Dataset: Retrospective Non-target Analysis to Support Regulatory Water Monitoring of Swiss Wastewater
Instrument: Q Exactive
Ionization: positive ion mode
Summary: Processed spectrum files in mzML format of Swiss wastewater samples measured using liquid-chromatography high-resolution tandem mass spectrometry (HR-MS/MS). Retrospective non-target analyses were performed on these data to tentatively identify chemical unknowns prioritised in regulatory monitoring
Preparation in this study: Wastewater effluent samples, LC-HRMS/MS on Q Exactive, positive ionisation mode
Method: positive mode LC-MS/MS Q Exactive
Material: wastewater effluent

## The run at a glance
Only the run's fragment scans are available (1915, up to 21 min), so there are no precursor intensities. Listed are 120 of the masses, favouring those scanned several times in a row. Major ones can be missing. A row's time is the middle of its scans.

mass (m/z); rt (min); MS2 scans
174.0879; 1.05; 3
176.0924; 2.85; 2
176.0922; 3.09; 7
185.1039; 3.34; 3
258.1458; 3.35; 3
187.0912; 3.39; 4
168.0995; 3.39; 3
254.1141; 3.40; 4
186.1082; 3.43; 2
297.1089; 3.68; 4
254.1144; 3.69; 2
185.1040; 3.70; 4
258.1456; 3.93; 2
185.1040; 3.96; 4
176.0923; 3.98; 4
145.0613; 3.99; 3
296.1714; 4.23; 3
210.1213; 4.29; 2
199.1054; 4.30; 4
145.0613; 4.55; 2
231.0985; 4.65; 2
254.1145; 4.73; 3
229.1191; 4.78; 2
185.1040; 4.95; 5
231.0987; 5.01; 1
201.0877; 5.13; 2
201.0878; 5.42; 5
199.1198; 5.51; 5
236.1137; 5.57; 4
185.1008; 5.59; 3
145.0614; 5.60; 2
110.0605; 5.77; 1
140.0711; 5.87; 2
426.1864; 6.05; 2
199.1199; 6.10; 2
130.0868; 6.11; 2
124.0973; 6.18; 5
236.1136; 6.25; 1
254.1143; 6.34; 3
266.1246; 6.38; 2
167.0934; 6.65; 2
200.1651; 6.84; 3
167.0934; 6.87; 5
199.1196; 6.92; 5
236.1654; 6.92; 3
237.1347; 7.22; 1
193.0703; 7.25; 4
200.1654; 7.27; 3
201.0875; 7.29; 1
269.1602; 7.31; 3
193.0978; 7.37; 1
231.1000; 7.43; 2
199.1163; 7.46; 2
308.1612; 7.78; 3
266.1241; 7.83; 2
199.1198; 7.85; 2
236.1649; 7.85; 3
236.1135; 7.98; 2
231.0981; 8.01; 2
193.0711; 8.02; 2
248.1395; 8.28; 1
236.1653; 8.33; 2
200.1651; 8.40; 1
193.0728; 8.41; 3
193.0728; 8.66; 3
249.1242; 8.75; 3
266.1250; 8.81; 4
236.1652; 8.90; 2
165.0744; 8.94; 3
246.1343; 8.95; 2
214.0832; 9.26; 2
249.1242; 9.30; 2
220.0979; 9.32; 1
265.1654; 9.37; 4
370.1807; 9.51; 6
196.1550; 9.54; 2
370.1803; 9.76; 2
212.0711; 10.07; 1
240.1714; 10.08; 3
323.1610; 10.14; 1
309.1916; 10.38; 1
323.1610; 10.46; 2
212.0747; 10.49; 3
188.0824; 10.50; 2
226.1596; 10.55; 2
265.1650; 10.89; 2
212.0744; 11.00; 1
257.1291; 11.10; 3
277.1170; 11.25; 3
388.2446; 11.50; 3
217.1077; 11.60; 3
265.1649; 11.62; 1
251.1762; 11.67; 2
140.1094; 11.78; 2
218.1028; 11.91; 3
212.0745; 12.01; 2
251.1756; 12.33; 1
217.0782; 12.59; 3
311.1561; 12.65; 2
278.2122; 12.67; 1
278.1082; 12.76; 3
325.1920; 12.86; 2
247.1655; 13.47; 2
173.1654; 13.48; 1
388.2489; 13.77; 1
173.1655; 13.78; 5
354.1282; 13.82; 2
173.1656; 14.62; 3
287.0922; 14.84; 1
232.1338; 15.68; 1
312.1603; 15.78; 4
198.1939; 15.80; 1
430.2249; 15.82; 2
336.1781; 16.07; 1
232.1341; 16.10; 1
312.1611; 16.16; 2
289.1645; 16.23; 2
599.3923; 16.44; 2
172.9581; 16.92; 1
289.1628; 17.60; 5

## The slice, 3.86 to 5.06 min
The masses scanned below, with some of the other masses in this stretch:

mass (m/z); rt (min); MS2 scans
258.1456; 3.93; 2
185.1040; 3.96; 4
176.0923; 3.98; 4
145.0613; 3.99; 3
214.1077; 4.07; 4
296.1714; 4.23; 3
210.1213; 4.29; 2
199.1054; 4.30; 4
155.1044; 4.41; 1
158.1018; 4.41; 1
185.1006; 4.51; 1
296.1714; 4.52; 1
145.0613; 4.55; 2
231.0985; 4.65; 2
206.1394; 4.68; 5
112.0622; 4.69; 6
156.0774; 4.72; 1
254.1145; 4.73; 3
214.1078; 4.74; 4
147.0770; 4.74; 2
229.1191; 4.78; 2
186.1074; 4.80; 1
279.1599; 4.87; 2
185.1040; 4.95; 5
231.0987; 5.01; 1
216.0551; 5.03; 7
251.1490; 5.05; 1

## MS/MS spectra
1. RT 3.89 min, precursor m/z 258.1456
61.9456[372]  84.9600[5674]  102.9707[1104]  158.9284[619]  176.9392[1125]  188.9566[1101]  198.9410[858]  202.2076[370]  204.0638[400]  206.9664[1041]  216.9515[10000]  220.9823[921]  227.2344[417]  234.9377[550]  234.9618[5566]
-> Likely inorganic or metal-containing ion. Confidence 0.80.

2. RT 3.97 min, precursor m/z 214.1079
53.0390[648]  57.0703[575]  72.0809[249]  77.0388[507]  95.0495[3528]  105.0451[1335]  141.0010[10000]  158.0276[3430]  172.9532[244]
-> Ion formula probably C10H16NO4+. The call may need more than this one scan. Much of the strong signal is not assigned to this ion.

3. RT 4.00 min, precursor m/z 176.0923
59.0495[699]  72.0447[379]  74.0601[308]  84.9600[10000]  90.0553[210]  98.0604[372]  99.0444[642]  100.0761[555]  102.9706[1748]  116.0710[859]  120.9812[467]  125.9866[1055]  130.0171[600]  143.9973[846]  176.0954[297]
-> Ion formula probably C7H14NO4+.

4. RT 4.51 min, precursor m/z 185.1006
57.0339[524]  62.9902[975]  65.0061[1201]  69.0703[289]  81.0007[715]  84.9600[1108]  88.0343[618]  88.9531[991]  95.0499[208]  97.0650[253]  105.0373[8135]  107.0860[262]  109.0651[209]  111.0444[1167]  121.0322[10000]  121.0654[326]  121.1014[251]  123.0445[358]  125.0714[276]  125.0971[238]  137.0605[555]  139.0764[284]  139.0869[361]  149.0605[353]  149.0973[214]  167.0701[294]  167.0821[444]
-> By mass alone: 57.0339 C3H5O+.

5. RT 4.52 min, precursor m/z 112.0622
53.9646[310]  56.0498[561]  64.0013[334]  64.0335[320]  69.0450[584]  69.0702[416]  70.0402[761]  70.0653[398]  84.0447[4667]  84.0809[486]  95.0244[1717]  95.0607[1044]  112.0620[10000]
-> Composition C3H6N5+; not identified further.

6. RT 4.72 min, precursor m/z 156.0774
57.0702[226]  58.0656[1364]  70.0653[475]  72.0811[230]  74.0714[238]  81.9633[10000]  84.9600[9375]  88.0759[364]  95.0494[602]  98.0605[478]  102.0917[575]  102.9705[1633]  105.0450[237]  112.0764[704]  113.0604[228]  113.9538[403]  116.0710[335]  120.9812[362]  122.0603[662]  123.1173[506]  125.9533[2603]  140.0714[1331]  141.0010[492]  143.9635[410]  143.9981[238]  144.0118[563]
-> By mass alone: 112.0764 C6H10NO+, 95.0494 C6H7O+, 58.0656 C3H8N+.

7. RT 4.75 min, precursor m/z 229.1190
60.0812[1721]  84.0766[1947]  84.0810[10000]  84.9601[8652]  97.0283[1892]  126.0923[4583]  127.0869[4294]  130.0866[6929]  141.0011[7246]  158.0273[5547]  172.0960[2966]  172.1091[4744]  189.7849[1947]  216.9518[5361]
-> By mass alone: 172.1091 C7H14N3O2+, 130.0866 C6H12NO2+, 127.0869 C6H11N2O+, 97.0283 C5H5O2+, 84.0810 C5H10N+, 60.0812 C3H10N+. Possible markers: 84.0810 (lysine or pipecolate immonium).

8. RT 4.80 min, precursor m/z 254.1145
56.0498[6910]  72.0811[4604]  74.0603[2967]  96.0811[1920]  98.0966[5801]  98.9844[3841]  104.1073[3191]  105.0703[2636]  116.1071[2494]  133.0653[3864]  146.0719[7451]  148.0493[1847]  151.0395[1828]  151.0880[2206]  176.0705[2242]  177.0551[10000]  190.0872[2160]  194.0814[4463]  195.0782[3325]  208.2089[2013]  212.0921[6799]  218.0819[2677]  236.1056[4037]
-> Ion C11H16N3O4+, likely [M+H]+ of C11H15N3O4; structure open. A better scan would help confirm this. Confidence 0.85.
Assigned peaks:
- 212.0921: C10H14NO4+
- 194.0814: C10H12NO3+
- 177.0551: C10H9O3+
- 176.0705: C10H10NO2+
- 151.0880: C8H11N2O+
- 151.0395: C8H7O3+
- 146.0719: C8H8N3+
- 133.0653: C9H9O+
- 105.0703: C8H9+
- 98.0966: C6H12N+
- 96.0811: C6H10N+
- 74.0603: C3H8NO+
- 72.0811: C4H10N+
- 56.0498: C3H6N+

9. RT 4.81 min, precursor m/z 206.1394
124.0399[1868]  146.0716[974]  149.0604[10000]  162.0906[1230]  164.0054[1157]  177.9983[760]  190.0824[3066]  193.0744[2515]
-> Composition C9H20NO4+; not identified further. A better scan would help confirm this. Much of the strong signal is not assigned to this ion.

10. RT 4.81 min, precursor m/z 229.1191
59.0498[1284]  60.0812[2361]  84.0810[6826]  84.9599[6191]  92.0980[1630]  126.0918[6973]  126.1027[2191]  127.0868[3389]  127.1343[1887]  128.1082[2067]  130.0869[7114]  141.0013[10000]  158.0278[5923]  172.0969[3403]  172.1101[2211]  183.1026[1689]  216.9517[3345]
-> Ion formula probably C10H17N2O4+. Another ion of the same compound would help confirm this. Confidence 0.53.
Assigned peaks:
- 172.0969: C8H14NO3+
- 130.0869: C6H12NO2+
- 128.1082: C7H14NO+
- 127.0868: C6H11N2O+
- 126.0918: C7H12NO+
- 84.0810: C5H10N+
- 60.0812: C3H10N+
- 59.0498: C3H7O+

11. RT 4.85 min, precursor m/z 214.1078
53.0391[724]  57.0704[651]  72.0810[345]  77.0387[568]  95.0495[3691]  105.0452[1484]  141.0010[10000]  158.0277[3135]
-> Ion formula probably C10H16NO4+. The call may need more than this one scan. Much of the strong signal is not assigned to this ion.

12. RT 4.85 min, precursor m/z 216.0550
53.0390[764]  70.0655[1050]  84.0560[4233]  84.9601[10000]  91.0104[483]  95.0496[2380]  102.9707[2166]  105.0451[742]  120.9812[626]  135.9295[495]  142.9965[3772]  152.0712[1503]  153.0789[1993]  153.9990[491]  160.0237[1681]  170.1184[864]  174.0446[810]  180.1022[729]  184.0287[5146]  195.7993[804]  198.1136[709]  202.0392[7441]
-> Losses from the precursor: CH4O to 184.0287. By mass alone: 152.0712 C8H10NO2+, 105.0451 C6H5N2+, 95.0496 C6H7O+, 84.0560 C3H6N3+, 70.0655 C4H8N+, 53.0390 C4H5+.

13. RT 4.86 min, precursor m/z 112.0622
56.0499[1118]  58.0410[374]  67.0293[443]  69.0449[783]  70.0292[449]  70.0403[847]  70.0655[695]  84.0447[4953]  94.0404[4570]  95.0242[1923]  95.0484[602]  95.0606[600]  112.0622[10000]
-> Ion C3H6N5+, likely [M+H]+ of C3H5N5; structure open.

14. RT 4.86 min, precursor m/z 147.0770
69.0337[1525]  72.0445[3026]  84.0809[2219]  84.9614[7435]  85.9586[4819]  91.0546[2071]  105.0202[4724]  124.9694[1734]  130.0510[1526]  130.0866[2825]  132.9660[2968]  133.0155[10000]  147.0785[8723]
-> Ion formula probably C5H11N2O3+.

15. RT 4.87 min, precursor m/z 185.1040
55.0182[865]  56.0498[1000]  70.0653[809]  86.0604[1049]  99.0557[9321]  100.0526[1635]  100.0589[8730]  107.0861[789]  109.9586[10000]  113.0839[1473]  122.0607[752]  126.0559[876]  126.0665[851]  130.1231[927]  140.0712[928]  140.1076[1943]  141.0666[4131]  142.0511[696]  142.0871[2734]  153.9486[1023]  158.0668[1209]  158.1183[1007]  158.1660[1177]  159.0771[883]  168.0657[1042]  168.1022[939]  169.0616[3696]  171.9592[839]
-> Ion formula probably C7H13N4O2+. A better scan would help confirm this. Much of the strong signal is not assigned to this ion.

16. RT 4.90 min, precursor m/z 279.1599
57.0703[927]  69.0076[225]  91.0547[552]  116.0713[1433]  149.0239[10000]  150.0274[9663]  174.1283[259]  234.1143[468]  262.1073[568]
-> [M+H]+ of C16H22O4; a weak lead is Dibutyl phthalate, CCCCOC(=O)c1ccccc1C(=O)OCCCC or something close to it. Much of the strong signal is not assigned to this ion.

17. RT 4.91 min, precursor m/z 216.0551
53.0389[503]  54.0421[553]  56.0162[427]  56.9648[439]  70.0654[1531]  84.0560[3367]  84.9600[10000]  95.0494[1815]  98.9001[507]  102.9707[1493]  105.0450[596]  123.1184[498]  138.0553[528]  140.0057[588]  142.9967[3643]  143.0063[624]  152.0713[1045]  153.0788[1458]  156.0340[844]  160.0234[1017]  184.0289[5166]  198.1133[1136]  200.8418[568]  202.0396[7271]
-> Losses from the precursor: CH4O to 184.0289. By mass alone: 152.0713 C8H10NO2+, 138.0553 C7H8NO2+, 105.0450 C6H5N2+, 95.0494 C6H7O+, 84.0560 C3H6N3+, 70.0654 C4H8N+, 53.0389 C4H5+. Possible markers: 70.0654 (proline immonium).

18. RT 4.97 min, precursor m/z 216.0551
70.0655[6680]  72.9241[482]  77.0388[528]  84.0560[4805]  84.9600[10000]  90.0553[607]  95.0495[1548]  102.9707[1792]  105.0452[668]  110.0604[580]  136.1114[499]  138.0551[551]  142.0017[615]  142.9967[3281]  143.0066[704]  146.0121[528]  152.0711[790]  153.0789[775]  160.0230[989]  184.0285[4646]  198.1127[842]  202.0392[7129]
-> Losses from the precursor: CH4O to 184.0285. By mass alone: 152.0711 C8H10NO2+, 138.0551 C7H8NO2+, 110.0604 C6H8NO+, 105.0452 C6H5N2+, 95.0495 C6H7O+, 90.0553 C3H8NO2+, 84.0560 C3H6N3+, 77.0388 C6H5+, 70.0655 C4H8N+. Possible markers: 70.0655 (proline immonium).

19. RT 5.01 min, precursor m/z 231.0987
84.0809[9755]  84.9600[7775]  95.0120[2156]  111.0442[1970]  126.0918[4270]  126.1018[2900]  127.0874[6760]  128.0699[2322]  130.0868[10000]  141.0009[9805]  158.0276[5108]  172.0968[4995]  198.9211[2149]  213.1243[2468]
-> Composition C9H15N2O5+; not identified further. A better scan would help confirm this. Confidence 0.95.
Assigned peaks:
- 172.0968: C8H14NO3+
- 130.0868: C6H12NO2+
- 127.0874: C6H11N2O+
- 126.0918: C7H12NO+
- 111.0442: C6H7O2+
- 84.0809: C5H10N+

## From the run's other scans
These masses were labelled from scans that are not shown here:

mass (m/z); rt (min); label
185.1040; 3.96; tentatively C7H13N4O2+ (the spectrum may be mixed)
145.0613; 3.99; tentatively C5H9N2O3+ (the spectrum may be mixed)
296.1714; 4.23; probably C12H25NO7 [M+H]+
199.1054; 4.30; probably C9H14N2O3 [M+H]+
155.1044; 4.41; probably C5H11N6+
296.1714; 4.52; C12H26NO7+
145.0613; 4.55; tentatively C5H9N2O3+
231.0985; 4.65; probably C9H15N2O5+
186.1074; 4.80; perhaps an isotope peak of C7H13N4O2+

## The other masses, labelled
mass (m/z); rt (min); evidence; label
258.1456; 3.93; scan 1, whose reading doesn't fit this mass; unknown
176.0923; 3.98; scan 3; tentatively C7H14NO4+
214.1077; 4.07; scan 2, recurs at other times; tentatively C10H16NO4+ (the spectrum may be mixed) (perhaps background, or a peak's tail)
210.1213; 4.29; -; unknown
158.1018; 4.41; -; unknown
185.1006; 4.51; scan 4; unknown
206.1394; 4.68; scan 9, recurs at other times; probably C9H20NO4+ (the spectrum may be mixed) (perhaps background, or a peak's tail)
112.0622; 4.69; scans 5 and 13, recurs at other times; probably C3H5N5 [M+H]+ (perhaps background, or a peak's tail)
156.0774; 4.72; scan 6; unknown
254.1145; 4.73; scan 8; probably C11H15N3O4 [M+H]+
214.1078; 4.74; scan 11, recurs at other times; tentatively C10H16NO4+ (the spectrum may be mixed) (perhaps background, or a peak's tail)
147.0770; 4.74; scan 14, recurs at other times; tentatively C5H11N2O3+ (perhaps background, or a peak's tail)
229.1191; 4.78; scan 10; tentatively C10H17N2O4+
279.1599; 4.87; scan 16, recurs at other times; tentatively Dibutyl phthalate or an isomer, C16H22O4 [M+H]+ (the spectrum may be mixed), usually a lab contaminant (perhaps background, or a peak's tail)
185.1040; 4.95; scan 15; tentatively C7H13N4O2+ (the spectrum may be mixed)
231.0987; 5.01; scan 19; probably C9H15N2O5+
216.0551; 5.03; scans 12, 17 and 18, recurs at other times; unknown (perhaps background, or a peak's tail)
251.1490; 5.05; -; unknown